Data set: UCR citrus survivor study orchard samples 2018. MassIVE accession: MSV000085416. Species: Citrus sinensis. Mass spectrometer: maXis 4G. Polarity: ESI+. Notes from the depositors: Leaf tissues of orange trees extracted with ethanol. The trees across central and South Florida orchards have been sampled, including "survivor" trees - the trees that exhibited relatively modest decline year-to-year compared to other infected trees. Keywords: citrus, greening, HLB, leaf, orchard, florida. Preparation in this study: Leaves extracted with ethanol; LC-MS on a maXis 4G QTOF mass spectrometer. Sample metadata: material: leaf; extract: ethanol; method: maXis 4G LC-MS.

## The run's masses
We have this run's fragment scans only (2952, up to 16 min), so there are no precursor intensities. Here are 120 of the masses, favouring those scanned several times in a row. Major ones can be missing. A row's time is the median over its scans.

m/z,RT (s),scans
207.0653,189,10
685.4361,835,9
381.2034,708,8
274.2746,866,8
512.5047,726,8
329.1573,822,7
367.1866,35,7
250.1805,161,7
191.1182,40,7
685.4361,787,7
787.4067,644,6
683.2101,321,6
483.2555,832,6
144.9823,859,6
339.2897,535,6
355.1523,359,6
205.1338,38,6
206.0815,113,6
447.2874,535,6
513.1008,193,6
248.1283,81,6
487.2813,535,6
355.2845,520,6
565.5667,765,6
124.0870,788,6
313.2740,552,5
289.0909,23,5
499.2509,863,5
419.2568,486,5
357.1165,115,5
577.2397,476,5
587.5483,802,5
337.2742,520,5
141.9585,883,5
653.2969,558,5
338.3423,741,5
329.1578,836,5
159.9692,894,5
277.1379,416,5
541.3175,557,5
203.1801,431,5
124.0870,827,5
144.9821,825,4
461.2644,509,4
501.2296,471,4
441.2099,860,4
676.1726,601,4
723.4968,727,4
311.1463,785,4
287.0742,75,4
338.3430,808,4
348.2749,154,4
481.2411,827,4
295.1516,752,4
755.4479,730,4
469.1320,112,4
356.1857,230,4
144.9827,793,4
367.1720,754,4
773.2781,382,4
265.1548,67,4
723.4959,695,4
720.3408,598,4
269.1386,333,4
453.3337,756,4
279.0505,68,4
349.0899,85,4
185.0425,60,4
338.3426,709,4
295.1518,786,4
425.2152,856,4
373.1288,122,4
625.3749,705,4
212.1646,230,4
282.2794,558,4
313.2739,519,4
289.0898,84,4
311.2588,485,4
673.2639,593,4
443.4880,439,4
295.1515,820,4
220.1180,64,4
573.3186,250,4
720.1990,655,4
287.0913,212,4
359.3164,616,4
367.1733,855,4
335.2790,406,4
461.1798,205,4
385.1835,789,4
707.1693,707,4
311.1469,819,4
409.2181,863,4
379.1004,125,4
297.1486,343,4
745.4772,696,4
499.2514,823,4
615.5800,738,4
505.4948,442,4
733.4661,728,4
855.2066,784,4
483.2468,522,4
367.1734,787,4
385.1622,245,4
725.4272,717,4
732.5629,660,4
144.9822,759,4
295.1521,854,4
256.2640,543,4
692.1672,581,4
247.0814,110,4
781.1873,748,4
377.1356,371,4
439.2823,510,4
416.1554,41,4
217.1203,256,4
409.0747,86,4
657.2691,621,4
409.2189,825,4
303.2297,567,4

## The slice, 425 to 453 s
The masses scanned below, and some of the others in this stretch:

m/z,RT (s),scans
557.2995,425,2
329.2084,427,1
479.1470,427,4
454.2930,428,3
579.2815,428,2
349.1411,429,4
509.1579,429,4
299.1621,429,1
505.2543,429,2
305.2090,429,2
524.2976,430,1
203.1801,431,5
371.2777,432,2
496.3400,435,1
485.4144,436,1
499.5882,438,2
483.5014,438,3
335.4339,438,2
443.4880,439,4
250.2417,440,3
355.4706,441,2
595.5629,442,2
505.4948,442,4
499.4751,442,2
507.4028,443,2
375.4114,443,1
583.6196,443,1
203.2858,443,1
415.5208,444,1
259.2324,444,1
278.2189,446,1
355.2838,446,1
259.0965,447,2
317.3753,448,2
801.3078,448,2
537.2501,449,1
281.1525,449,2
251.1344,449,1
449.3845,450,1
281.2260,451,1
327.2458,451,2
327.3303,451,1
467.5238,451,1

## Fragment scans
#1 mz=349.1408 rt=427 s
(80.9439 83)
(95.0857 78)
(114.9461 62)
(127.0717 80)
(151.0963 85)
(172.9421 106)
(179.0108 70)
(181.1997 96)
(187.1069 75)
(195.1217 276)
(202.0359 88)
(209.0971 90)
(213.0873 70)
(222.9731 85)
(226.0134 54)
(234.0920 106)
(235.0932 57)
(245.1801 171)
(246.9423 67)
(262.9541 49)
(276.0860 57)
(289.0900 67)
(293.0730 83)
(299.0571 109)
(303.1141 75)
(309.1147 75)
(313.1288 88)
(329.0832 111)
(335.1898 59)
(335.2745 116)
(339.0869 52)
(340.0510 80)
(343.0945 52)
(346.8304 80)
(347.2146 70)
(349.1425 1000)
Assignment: Ion formula probably C20H22NaO4+. A better scan would help confirm this.

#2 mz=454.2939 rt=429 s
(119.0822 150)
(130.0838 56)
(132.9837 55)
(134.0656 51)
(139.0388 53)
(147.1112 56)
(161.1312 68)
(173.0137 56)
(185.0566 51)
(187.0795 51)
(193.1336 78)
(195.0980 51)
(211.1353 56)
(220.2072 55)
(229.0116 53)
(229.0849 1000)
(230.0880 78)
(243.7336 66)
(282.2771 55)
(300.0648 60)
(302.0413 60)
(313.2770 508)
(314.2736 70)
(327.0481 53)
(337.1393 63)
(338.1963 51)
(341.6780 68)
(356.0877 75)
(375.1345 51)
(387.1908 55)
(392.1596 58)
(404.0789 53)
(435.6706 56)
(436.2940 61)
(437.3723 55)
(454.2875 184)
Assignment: Ion formula probably C21H45NO7P+. A better scan would help confirm this.

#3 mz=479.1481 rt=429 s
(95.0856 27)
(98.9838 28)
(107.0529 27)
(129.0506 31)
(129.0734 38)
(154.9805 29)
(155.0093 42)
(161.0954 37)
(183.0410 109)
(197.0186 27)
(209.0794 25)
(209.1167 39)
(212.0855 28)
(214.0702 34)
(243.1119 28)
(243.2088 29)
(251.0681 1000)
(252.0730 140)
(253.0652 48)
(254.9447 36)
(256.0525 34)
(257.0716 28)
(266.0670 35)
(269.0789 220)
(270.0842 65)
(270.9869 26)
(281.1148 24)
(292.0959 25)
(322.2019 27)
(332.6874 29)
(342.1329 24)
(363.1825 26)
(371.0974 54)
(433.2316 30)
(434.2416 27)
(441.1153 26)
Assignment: Ion formula probably C28H24NaO6+. A better scan would help confirm this.
Annotated peaks:
  269.0789: C14H14NaO4+
  251.0681: C14H12NaO3+
  183.0410: C10H8NaO2+

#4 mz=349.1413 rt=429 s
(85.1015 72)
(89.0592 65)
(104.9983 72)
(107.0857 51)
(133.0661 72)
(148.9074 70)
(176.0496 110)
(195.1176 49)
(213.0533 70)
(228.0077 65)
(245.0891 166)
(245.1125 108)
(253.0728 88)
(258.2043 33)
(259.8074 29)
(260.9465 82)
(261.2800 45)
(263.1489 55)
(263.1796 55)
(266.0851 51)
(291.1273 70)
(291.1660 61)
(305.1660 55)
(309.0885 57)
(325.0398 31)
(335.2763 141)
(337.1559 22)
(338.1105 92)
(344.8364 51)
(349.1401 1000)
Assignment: Ion formula probably C20H22NaO4+. A better scan would help confirm this.

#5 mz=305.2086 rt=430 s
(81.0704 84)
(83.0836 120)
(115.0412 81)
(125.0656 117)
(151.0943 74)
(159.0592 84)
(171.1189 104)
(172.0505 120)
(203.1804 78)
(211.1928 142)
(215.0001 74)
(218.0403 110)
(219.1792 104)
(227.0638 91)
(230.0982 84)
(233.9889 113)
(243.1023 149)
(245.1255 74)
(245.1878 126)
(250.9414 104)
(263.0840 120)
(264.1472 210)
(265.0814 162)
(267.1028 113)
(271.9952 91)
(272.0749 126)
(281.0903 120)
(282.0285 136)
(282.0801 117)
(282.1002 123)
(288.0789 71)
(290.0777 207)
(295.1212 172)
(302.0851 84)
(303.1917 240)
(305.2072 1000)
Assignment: Neutral losses: C2H4O2 to 245.1878. By mass alone: 81.0704 C6H9+. No formula scored well. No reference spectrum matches.

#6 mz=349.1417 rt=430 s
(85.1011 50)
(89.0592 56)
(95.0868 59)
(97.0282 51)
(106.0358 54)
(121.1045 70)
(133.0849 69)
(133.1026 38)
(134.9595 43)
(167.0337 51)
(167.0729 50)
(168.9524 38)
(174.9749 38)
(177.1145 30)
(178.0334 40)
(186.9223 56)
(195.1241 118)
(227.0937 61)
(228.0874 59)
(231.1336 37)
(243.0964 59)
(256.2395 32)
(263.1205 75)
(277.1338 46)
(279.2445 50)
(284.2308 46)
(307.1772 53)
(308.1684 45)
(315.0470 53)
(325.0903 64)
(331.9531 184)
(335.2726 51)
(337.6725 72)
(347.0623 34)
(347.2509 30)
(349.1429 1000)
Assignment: By mass alone: 89.0592 C4H9O2+, 85.1011 C6H13+. Commonly read as 89.0592 (polyethylene glycol unit), though other structures fit. No formula scored well. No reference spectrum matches.

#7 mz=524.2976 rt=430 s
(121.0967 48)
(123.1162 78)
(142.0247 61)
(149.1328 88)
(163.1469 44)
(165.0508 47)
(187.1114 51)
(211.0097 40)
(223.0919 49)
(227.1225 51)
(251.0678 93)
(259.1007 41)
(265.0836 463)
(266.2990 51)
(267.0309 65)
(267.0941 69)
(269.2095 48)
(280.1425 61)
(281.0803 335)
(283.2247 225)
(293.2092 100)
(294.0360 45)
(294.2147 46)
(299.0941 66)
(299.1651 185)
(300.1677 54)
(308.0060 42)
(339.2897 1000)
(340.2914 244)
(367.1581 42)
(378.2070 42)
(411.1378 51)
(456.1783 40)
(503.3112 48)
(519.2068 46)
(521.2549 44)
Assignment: Likely the lipid LPS 18:1 (C24H46NO9P, [M+H]+).
Annotated peaks:
  339.2897: C21H39O3+
  299.1651: C15H26NO3P+•
  265.0836: C10H18O6P+
  251.0678: C9H16O6P+
  187.1114: C13H15O+
  149.1328: C11H17+
  123.1162: C9H15+

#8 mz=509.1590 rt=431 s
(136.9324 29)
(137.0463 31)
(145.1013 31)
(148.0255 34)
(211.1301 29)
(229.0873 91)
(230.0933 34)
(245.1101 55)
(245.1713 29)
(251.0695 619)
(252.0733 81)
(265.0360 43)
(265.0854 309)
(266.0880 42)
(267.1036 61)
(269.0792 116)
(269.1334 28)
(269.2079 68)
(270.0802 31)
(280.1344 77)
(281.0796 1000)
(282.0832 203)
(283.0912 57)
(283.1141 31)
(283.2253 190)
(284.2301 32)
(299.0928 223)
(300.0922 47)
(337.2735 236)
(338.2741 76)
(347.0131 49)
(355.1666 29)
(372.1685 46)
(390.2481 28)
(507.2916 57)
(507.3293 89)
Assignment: Ion formula probably C29H26NaO7+. A better scan would help confirm this.
Annotated peaks:
  281.0796: C17H13O4+
  269.0792: C14H14NaO4+
  265.0854: C17H13O3+
  251.0695: C16H11O3+

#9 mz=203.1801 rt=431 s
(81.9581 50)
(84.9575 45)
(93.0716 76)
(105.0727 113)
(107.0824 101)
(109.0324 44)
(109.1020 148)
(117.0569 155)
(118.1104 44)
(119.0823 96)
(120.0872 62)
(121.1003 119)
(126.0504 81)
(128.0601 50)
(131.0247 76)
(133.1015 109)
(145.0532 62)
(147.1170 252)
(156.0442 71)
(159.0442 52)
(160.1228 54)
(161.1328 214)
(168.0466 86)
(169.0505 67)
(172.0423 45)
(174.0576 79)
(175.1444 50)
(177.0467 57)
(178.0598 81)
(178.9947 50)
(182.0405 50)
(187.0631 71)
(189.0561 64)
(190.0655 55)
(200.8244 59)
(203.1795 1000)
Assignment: The ion is C15H23+.

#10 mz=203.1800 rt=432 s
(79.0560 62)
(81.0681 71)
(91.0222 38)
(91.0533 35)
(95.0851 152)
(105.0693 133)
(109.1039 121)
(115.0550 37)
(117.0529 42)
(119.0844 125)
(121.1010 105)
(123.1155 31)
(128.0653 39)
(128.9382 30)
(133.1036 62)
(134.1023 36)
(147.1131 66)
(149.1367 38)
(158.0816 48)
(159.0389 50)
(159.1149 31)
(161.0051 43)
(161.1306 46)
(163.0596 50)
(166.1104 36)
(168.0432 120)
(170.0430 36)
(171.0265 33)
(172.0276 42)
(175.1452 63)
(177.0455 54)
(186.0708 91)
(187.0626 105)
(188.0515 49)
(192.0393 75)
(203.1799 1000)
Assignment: The ion is C15H23+.

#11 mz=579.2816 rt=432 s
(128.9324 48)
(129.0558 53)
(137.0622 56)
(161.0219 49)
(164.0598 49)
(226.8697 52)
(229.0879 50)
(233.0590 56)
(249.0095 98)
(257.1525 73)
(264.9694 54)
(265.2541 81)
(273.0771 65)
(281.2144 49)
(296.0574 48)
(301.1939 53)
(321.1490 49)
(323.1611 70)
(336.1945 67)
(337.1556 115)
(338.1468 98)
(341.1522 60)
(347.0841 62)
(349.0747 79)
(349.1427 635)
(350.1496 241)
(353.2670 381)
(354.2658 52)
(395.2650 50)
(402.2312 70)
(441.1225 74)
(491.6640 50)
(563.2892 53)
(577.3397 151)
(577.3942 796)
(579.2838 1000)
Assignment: Ion formula probably C25H48NaO11S+. A better scan would help confirm this.

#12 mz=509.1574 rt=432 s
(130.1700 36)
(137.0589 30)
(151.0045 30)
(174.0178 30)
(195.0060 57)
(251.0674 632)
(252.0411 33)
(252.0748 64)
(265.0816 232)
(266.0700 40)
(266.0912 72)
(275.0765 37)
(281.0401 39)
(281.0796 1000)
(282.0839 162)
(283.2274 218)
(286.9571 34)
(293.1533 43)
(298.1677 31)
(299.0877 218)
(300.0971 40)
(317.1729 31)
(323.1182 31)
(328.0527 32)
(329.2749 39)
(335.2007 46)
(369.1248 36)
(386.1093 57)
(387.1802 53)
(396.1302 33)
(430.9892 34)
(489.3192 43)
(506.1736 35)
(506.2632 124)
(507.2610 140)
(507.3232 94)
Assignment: Likely metal adduct ion.

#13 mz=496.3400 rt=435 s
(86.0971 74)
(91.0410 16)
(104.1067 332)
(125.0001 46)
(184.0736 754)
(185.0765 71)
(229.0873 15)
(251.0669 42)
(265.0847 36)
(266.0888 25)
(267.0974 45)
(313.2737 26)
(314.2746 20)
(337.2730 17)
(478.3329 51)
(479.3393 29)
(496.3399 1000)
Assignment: LPC 16:0, C24H50NO7P, [M+H]+; lysophosphatidylcholine by its class-specific fragments.
Annotated peaks:
  496.3399: C24H51NO7P+ precursor
  251.0669: C9H16O6P+
  184.0736: C5H15NO4P+
  125.0001: C2H6O4P+
  104.1067: C5H14NO+
  86.0971: C5H12N+

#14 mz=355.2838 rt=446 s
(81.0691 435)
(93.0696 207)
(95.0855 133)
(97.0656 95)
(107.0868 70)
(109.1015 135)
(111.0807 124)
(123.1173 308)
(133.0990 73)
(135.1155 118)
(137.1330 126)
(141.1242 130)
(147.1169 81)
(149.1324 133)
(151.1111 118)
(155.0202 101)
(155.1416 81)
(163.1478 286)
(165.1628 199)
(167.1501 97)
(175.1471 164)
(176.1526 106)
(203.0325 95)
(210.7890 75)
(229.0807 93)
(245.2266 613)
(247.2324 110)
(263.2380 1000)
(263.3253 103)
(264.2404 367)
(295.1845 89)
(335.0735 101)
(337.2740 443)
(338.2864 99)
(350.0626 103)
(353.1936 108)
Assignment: C21H38O4, [M+H]+: MG 18:2 or an isomer (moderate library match). The chain is known only by its carbons and double bonds. Belongs to monoacylglycerol.
Annotated peaks:
  337.2740: C21H37O3+ (loss of H2O)
  263.2380: C18H31O+ (loss of C3H8O3)
  245.2266: C18H29+
  175.1471: C13H19+
  165.1628: C12H21+
  163.1478: C12H19+
  151.1111: C10H15O+
  149.1324: C11H17+
  147.1169: C11H15+
  137.1330: C10H17+
  123.1173: C9H15+
  111.0807: C7H11O+
  109.1015: C8H13+
  97.0656: C6H9O+
  95.0855: C7H11+
  93.0696: C7H9+
  81.0691: C6H9+

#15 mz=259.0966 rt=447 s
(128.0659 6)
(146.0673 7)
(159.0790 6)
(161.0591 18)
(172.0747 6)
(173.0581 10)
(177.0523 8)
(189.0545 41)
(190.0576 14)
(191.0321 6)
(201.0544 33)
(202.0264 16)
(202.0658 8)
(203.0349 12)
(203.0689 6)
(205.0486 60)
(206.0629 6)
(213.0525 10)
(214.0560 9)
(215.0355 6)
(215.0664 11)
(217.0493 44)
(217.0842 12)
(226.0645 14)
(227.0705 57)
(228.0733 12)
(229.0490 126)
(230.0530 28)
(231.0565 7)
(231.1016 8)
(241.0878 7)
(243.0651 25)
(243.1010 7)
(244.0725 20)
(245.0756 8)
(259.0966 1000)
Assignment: Likely formula C15H14O4 ([M+H]+, ion C15H15O4+).
Annotated peaks:
  259.0966: C15H15O4+ precursor
  244.0725: C14H12O4+•
  243.0651: C14H11O4+ (loss of CH4)
  231.1016: C14H15O3+ (loss of CO)
  229.0490: C13H9O4+ (loss of C2H6)
  227.0705: C14H11O3+ (loss of CH4O)
  217.0493: C12H9O4+ (loss of C3H6)
  205.0486: C11H9O4+ (loss of C4H6)
  202.0264: C11H6O4+•
  201.0544: C12H9O3+ (loss of C3H6O)
  189.0545: C11H9O3+ (loss of C4H6O)
  161.0591: C10H9O2+ (loss of C5H6O2)
Structure candidates for C15H14O4 [M+H]+, most likely first:
  0.24 Xanthoxyletin, COc1c2c(cc3oc(=O)ccc13)OC(C)(C)C=C2
  0.07 5-Methoxyseselin, COc1cc2c(c3oc(=O)ccc13)C=CC(C)(C)O2
  0.69 not listed

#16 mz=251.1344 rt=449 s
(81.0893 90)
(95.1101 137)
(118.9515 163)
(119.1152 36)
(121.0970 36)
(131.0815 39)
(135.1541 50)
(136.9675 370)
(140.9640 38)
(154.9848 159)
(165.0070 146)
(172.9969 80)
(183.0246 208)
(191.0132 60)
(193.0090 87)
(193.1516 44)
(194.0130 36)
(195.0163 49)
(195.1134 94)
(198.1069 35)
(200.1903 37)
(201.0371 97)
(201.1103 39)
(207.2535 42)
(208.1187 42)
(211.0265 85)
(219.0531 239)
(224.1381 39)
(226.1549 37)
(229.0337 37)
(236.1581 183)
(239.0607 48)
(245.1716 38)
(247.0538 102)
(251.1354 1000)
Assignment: By mass alone: 131.0815 C5H11N2O2+, 121.0970 C4H13N2O2+. No formula scored well. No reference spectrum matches.

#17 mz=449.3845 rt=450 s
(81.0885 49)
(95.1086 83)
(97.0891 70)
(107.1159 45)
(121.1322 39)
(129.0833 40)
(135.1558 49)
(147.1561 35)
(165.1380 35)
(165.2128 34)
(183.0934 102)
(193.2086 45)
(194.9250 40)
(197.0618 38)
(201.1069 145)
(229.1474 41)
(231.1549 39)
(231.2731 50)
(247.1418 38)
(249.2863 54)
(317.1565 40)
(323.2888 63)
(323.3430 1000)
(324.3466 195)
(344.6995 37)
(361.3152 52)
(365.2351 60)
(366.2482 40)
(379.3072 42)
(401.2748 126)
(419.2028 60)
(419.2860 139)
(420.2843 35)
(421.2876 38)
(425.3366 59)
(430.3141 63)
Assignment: Candidate ion formulas, none certain: C26H49N4O2+, score 0.08. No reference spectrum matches.

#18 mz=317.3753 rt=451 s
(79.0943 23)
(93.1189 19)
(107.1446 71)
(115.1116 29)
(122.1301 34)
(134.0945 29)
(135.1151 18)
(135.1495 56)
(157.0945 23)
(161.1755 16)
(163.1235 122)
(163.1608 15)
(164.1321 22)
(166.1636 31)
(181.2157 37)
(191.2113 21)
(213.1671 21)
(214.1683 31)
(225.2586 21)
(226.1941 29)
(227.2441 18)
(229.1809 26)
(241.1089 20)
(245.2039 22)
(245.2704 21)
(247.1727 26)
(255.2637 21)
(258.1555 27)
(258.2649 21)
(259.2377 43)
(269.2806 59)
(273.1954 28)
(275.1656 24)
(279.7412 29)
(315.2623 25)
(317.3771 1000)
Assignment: By mass alone: 115.1116 C7H15O+. No formula scored well. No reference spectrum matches.

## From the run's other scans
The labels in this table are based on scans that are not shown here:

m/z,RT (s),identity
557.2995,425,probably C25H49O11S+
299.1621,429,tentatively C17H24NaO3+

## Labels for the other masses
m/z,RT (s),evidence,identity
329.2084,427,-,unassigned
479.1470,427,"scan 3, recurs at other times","tentatively C28H24NaO6+ (perhaps background, or a peak's tail)"
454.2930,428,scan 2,tentatively C21H45NO7P+
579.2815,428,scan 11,tentatively C25H48NaO11S+
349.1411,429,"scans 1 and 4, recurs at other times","tentatively C20H22NaO4+ (perhaps background, or a peak's tail)"
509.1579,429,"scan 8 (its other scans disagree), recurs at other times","tentatively C29H26NaO7+ (perhaps background, or a peak's tail)"
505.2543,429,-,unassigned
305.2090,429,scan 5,unassigned
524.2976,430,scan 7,"likely LPS 18:1, C24H46NO9P [M+H]+"
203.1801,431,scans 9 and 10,probably C15H23+
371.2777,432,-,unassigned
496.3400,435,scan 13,"LPC 16:0, C24H50NO7P [M+H]+"
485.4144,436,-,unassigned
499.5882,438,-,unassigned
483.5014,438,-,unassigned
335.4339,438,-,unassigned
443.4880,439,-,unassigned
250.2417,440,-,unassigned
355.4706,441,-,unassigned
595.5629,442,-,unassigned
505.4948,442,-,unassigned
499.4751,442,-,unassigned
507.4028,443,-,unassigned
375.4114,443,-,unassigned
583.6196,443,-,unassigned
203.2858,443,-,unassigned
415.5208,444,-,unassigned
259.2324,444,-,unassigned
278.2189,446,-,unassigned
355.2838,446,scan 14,"tentatively MG 18:2 or an isomer, C21H38O4 [M+H]+"
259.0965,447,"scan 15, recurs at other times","probably C15H14O4 [M+H]+ (perhaps background, or a peak's tail)"
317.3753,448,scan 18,unassigned
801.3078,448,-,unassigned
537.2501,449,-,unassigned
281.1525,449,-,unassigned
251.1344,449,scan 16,unassigned
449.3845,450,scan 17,unassigned
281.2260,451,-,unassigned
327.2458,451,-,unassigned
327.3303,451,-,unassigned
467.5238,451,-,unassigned